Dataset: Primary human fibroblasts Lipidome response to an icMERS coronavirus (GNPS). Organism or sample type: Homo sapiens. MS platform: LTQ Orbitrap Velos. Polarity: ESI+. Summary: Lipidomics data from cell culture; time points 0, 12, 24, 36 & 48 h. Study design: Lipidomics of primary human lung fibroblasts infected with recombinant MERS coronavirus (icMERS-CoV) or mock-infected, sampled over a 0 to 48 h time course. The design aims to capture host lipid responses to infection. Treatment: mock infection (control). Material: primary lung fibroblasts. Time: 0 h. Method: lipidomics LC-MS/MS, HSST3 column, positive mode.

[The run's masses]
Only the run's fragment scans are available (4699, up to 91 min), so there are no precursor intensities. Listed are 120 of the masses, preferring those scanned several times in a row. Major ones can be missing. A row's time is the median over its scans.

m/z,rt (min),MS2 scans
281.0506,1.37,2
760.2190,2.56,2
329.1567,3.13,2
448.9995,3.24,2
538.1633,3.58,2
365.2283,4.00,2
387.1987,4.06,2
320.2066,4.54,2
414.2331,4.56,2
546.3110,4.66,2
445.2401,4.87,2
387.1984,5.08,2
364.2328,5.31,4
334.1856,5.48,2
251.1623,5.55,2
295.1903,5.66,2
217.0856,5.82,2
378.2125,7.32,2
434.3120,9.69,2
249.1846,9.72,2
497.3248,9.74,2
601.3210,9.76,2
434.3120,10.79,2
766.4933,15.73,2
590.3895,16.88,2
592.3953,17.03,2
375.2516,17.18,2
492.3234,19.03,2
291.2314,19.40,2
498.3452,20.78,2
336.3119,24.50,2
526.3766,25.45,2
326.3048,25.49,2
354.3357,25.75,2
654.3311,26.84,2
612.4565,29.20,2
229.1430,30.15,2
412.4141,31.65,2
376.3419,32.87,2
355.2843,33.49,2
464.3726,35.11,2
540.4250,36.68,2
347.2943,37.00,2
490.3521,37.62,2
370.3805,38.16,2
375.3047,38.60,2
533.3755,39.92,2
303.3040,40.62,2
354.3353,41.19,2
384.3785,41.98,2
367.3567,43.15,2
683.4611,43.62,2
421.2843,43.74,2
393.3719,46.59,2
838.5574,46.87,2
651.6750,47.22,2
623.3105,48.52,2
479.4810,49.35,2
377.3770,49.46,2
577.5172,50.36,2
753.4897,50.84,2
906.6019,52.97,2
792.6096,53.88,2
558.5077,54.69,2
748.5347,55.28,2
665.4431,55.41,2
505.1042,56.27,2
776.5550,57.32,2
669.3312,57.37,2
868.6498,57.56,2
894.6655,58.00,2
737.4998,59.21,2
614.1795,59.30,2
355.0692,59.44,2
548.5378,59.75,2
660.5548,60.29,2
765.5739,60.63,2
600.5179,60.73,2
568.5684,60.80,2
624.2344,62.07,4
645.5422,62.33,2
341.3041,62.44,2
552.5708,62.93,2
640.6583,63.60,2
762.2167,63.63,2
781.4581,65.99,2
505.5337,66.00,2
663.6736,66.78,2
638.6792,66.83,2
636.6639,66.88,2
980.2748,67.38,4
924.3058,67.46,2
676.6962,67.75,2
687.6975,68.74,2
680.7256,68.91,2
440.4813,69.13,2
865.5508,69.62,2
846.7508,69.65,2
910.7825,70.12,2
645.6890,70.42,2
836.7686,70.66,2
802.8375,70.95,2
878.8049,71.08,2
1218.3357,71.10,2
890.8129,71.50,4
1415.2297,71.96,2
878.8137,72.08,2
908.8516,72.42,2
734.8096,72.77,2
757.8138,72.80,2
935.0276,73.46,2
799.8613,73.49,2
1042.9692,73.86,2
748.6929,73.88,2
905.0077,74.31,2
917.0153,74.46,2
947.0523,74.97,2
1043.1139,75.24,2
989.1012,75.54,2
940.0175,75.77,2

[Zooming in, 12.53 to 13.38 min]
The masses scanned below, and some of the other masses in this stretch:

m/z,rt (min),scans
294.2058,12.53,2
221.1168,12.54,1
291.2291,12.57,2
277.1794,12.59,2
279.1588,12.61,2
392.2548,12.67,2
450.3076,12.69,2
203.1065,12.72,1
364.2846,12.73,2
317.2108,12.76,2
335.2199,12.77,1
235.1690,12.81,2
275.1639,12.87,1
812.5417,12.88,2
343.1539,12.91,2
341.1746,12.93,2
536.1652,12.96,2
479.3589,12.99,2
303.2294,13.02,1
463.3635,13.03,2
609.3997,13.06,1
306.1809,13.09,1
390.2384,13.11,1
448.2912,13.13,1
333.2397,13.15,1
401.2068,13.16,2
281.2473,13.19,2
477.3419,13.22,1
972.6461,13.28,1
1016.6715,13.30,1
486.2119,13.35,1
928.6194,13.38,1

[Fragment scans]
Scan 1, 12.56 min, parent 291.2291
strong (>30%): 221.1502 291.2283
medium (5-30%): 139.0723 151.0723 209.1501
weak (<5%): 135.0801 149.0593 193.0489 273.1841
Ion C17H32NaO2+, likely [M+Na]+ of C17H32O2; structure open. This ion alone may not settle the call. (p = 0.73).
Fragment ions: m/z 139.0723 C6H12NaO2+ | m/z 151.0723 C7H12NaO2+ | m/z 209.1501 C11H22NaO2+ | m/z 221.1502 C12H22NaO2+ | m/z 291.2283 C17H32NaO2+ (precursor)

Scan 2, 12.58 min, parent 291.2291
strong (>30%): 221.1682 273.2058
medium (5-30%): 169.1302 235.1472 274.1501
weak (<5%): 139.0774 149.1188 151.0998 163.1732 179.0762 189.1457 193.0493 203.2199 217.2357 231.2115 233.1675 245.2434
The ion is C17H32NaO2+. This ion alone may not settle the call. Some main peaks are unassigned, so the spectrum may be mixed.

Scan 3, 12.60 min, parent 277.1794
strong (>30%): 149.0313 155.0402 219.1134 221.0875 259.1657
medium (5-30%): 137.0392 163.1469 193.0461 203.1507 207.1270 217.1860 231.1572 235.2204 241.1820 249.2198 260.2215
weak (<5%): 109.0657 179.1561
Best ion formula, uncertain: C17H25O3+. Some main peaks are unassigned, so the spectrum may be mixed.

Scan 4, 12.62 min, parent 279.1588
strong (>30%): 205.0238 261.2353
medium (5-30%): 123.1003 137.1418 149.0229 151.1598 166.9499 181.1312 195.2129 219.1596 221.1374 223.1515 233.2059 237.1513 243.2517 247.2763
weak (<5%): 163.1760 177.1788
Best ion formula, uncertain: C16H23O4+. Some main peaks are unassigned, so the spectrum may be mixed.

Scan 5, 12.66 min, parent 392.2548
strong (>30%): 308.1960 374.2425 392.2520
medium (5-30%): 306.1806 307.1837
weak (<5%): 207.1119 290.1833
Best ion formula, uncertain: C21H34N3O4+. This scan alone may not settle the call. (p = 0.65).
Fragment ions: m/z 306.1806 C16H24N3O3+ | m/z 308.1960 C16H26N3O3+ | m/z 374.2425 C21H32N3O3+ | m/z 392.2520 C21H34N3O4+ (precursor)

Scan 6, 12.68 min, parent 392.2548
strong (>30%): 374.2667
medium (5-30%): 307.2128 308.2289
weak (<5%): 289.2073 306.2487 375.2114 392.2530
Best ion formula, uncertain: C21H34N3O4+. This scan alone may not settle the call. Some main peaks are unassigned, so the spectrum may be mixed.

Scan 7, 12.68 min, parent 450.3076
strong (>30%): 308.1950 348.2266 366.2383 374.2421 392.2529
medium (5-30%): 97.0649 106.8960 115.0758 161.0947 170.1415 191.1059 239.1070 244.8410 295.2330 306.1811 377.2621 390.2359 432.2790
Fragments with one fitting formula: 115.0758 C6H11O2+.

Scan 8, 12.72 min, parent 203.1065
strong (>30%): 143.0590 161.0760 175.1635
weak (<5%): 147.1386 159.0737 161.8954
The ion is C13H15O2+. This scan alone may not settle the call. Some main peaks are unassigned, so the spectrum may be mixed.

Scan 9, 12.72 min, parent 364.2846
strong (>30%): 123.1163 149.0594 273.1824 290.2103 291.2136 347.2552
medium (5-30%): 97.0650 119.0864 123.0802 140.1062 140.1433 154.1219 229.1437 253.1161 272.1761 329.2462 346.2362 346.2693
Best ion formula, uncertain: C22H38NO3+. This scan alone may not settle the call. (p = 0.85).
Fragment ions: m/z 97.0650 C6H9O+ | m/z 123.0802 C8H11O+ | m/z 123.1163 C9H15+ | m/z 140.1062 C8H14NO+ | m/z 140.1433 C9H18N+ | m/z 149.0594 C9H9O2+ | m/z 154.1219 C9H16NO+ | m/z 290.2103 C18H28NO2+ | m/z 329.2462 C22H33O2+ | m/z 347.2552 C22H35O3+

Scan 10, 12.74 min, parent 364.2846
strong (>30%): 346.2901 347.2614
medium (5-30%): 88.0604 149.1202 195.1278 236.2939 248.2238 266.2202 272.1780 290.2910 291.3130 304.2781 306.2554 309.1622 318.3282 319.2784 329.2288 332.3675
Best ion formula, uncertain: C22H38NO3+.

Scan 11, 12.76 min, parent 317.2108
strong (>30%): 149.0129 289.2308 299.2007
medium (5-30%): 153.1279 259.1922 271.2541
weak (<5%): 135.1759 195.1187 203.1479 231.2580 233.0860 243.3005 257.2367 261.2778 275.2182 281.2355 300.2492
Best ion formula, uncertain: C20H29O3+. Some main peaks are unassigned, so the spectrum may be mixed.

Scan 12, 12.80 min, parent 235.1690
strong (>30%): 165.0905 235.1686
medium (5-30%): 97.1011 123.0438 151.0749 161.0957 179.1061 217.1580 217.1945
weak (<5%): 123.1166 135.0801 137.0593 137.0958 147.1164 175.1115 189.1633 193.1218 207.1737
The ion is C15H23O2+. (p = 1.00).
Fragment ions: m/z 97.1011 C7H13+ | m/z 123.0438 C7H7O2+ | m/z 123.1166 C9H15+ | m/z 135.0801 C9H11O+ | m/z 137.0593 C8H9O2+ | m/z 137.0958 C9H13O+ | m/z 147.1164 C11H15+ | m/z 151.0749 C9H11O2+ | m/z 161.0957 C11H13O+ | m/z 165.0905 C10H13O2+ | m/z 175.1115 C12H15O+ | m/z 179.1061 C11H15O2+ | m/z 189.1633 C14H21+ | m/z 193.1218 C12H17O2+ | m/z 207.1737 C14H23O+ | m/z 217.1580 C15H21O+ | m/z 235.1686 C15H23O2+ (precursor)

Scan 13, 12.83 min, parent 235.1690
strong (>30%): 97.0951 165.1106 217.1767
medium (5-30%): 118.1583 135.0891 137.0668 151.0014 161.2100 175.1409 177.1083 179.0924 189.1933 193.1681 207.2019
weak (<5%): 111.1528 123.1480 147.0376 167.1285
Best ion formula, uncertain: C15H23O2+. This scan alone may not settle the call. Some main peaks are unassigned, so the spectrum may be mixed.

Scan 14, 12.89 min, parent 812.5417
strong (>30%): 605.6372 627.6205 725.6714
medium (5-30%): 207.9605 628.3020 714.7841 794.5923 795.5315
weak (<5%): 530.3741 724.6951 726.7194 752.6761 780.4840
Best ion formula, uncertain: C44H79NO10P+. Some main peaks are unassigned, so the spectrum may be mixed.

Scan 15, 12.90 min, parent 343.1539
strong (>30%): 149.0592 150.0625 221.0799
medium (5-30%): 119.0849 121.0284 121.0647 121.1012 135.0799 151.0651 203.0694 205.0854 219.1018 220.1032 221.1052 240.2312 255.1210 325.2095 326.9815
Ion C20H23O5+, likely [M+H]+ of C20H22O5; structure open. (p = 0.92).
Fragment ions: m/z 119.0849 C9H11+ | m/z 121.0284 C7H5O2+ | m/z 121.0647 C8H9O+ | m/z 121.1012 C9H13+ | m/z 135.0799 C9H11O+ | m/z 149.0592 C9H9O2+ | m/z 203.0694 C12H11O3+ | m/z 205.0854 C12H13O3+ | m/z 219.1018 C13H15O3+ | m/z 221.0799 C12H13O4+ | m/z 255.1210 C13H19O5+
Candidates for C20H22O5 [M+H]+, with the chance of each: CCOc1ccc(C(=O)C=Cc2cc(OC)c(OC)c(OC)c2)cc1: 21% | CCc1ccc(C(=O)C=Cc2cc(OC)c(OC)c(OC)c2)c(O)c1: 3% | not listed: 76%

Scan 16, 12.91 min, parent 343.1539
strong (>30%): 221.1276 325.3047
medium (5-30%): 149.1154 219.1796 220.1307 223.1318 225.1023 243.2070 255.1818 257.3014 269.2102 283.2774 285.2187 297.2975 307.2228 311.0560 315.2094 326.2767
Best ion formula, uncertain: C20H23O5+. Some main peaks are unassigned, so the spectrum may be mixed.

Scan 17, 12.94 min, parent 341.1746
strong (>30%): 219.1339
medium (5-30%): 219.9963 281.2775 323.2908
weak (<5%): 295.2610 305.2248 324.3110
The ion is C21H25O4+. This scan alone may not settle the call. Some main peaks are unassigned, so the spectrum may be mixed.

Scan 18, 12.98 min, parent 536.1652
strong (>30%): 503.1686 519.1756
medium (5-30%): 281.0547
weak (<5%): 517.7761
Likely siloxane background ion. This scan alone may not settle the call. (p = 0.93)

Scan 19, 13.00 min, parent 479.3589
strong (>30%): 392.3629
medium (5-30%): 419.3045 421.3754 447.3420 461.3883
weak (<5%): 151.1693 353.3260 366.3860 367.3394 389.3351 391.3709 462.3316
Formula candidates: C26H47N4O4+ 0.55. If right, neutral C26H46N4O4, [M+H]+. Under C26H47N4O4+: assigned ions: 462.3316 C26H44N3O4+, 392.3629 C24H46N3O+.

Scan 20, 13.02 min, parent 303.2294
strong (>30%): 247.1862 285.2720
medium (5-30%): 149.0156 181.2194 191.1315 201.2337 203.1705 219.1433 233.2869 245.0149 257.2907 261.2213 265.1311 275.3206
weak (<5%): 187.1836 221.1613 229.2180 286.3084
The ion is C18H32NaO2+. This ion alone may not settle the call.

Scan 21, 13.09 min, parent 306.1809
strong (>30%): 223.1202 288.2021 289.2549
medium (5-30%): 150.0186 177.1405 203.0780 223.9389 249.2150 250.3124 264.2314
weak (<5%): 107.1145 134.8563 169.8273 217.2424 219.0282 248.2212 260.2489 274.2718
Best ion formula, uncertain: C16H24N3O3+. This scan alone may not settle the call.

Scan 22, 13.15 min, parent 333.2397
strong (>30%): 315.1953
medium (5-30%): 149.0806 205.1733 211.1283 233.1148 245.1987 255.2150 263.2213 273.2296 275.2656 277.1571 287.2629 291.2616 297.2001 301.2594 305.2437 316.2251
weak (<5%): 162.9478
Best ion formula, uncertain: C21H33O3+. This spectrum alone may not be enough to confirm it. Some main peaks are unassigned, so the spectrum may be mixed.

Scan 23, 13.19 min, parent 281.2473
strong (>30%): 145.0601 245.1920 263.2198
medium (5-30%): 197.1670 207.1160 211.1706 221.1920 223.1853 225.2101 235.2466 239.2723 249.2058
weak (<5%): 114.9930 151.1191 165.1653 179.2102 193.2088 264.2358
Best ion formula, uncertain: C18H33O2+. This scan alone may not settle the call. Some main peaks are unassigned, so the spectrum may be mixed.

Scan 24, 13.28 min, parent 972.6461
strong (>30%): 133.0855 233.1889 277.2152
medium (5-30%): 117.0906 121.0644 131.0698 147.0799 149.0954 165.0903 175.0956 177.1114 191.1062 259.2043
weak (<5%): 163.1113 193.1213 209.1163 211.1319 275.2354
Ion C48H94NO18+, likely [M+NH4]+ of C48H90O18; structure open. (p = 0.71).
Fragment ions: m/z 117.0906 C6H13O2+ | m/z 121.0644 C8H9O+ | m/z 131.0698 C6H11O3+ | m/z 133.0855 C6H13O3+ | m/z 147.0799 C10H11O+ | m/z 149.0954 C10H13O+ | m/z 163.1113 C11H15O+ | m/z 165.0903 C10H13O2+ | m/z 175.0956 C8H15O4+ | m/z 177.1114 C8H17O4+ | m/z 191.1062 C12H15O2+ | m/z 193.1213 C12H17O2+ | m/z 209.1163 C12H17O3+ | m/z 233.1889 C16H25O+ | m/z 259.2043 C18H27O+ | m/z 277.2152 C18H29O2+
Candidates for C48H90O18 [M+NH4]+, with the chance of each: CC(C)(C)CC(C)(C)c1ccc(OCCOCCOCCOCCOCCOCCOCCOCCOCCOCCOCCOCCOCCOCCOCCOCCOCCO)cc1: 20% | CCCCCCCCc1ccc(OCCOCCOCCOCCOCCOCCOCCOCCOCCOCCOCCOCCOCCOCCOCCOCCOCCO)cc1: 18% | not listed: 62%

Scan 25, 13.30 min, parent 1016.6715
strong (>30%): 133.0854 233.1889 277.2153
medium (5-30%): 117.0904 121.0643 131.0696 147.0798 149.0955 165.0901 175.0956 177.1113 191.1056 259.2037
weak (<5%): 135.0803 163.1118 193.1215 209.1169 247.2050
Ion C50H98NO19+, likely [M+NH4]+ of C50H94O19; structure open. (p = 0.73).
Fragment ions: m/z 117.0904 C6H13O2+ | m/z 121.0643 C8H9O+ | m/z 131.0696 C6H11O3+ | m/z 133.0854 C6H13O3+ | m/z 147.0798 C10H11O+ | m/z 149.0955 C10H13O+ | m/z 163.1118 C11H15O+ | m/z 165.0901 C10H13O2+ | m/z 175.0956 C8H15O4+ | m/z 177.1113 C8H17O4+ | m/z 191.1056 C12H15O2+ | m/z 233.1889 C16H25O+ | m/z 259.2037 C18H27O+ | m/z 277.2153 C18H29O2+
Candidates for C50H94O19 [M+NH4]+, with the chance of each: CC(C)(C)CC(C)(C)c1ccc(OCCOCCOCCOCCOCCOCCOCCOCCOCCOCCOCCOCCOCCOCCOCCOCCOCCOCCO)cc1: 18% | CCCCCCCCc1ccc(OCCOCCOCCOCCOCCOCCOCCOCCOCCOCCOCCOCCOCCOCCOCCOCCOCCOCCO)cc1: 18% | not listed: 64%

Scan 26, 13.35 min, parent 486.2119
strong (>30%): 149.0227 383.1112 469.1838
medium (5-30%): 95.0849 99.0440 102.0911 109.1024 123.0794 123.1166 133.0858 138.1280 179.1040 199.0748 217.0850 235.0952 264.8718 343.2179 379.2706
Ion C26H32NO8+, likely [M+NH4]+ of C26H28O8; structure open. (p = 0.77).
Fragment ions: m/z 95.0849 C7H11+ | m/z 99.0440 C5H7O2+ | m/z 123.0794 C8H11O+ | m/z 123.1166 C9H15+ | m/z 133.0858 C6H13O3+ | m/z 149.0227 C8H5O3+ | m/z 199.0748 C13H11O2+ | m/z 217.0850 C13H13O3+ | m/z 235.0952 C13H15O4+ | m/z 383.1112 C21H19O7+ | m/z 469.1838 C26H29O8+
Candidates for C26H28O8 [M+NH4]+, with the chance of each: CC1(C)COC(=O)c2ccc(cc2)C(=O)OCC(C)(C)COC(=O)c2ccc(cc2)C(=O)OC1: 12% | CC1(C)COC(=O)c2cccc(c2)C(=O)OCC(C)(C)COC(=O)c2cccc(c2)C(=O)OC1: 12% | CC1(C)COC(=O)c2ccccc2C(=O)OCC(C)(C)COC(=O)c2ccccc2C(=O)OC1: 12% | O=C1OCCCCCOC(=O)c2ccc(cc2)C(=O)OCCCCCOC(=O)c2ccc1cc2: 4% | not listed: 60%

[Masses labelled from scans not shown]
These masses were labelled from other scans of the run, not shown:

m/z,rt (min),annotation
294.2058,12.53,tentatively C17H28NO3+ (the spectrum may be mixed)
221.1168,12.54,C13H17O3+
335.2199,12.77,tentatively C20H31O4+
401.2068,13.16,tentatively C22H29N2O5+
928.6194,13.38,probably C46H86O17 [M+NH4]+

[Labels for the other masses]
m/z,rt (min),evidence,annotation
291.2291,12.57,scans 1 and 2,probably C17H32O2 [M+Na]+
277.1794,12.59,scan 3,tentatively C17H25O3+ (the spectrum may be mixed)
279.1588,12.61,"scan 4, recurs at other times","tentatively C16H23O4+ (the spectrum may be mixed) (perhaps background, or a peak's tail)"
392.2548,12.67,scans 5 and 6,tentatively C21H34N3O4+
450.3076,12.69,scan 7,unassigned
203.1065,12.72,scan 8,probably C13H15O2+ (the spectrum may be mixed)
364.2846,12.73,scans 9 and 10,tentatively C22H38NO3+
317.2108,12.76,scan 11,tentatively C20H29O3+ (the spectrum may be mixed)
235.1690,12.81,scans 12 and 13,C15H23O2+
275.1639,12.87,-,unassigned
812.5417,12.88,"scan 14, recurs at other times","tentatively C44H79NO10P+ (the spectrum may be mixed) (perhaps background, or a peak's tail)"
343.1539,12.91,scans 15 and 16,probably C20H22O5 [M+H]+
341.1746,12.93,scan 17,probably C21H25O4+ (the spectrum may be mixed)
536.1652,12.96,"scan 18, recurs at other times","probably a siloxane background ion (perhaps background, or a peak's tail)"
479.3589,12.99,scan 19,unassigned
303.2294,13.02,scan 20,probably C18H32NaO2+
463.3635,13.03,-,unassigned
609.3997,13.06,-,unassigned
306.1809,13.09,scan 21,tentatively C16H24N3O3+
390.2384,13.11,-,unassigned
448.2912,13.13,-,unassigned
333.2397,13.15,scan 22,tentatively C21H33O3+ (the spectrum may be mixed)
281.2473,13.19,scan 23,tentatively C18H33O2+ (the spectrum may be mixed)
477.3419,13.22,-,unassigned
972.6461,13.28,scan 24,probably C48H90O18 [M+NH4]+
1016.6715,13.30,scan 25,probably C50H94O19 [M+NH4]+
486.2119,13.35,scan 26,probably C26H28O8 [M+NH4]+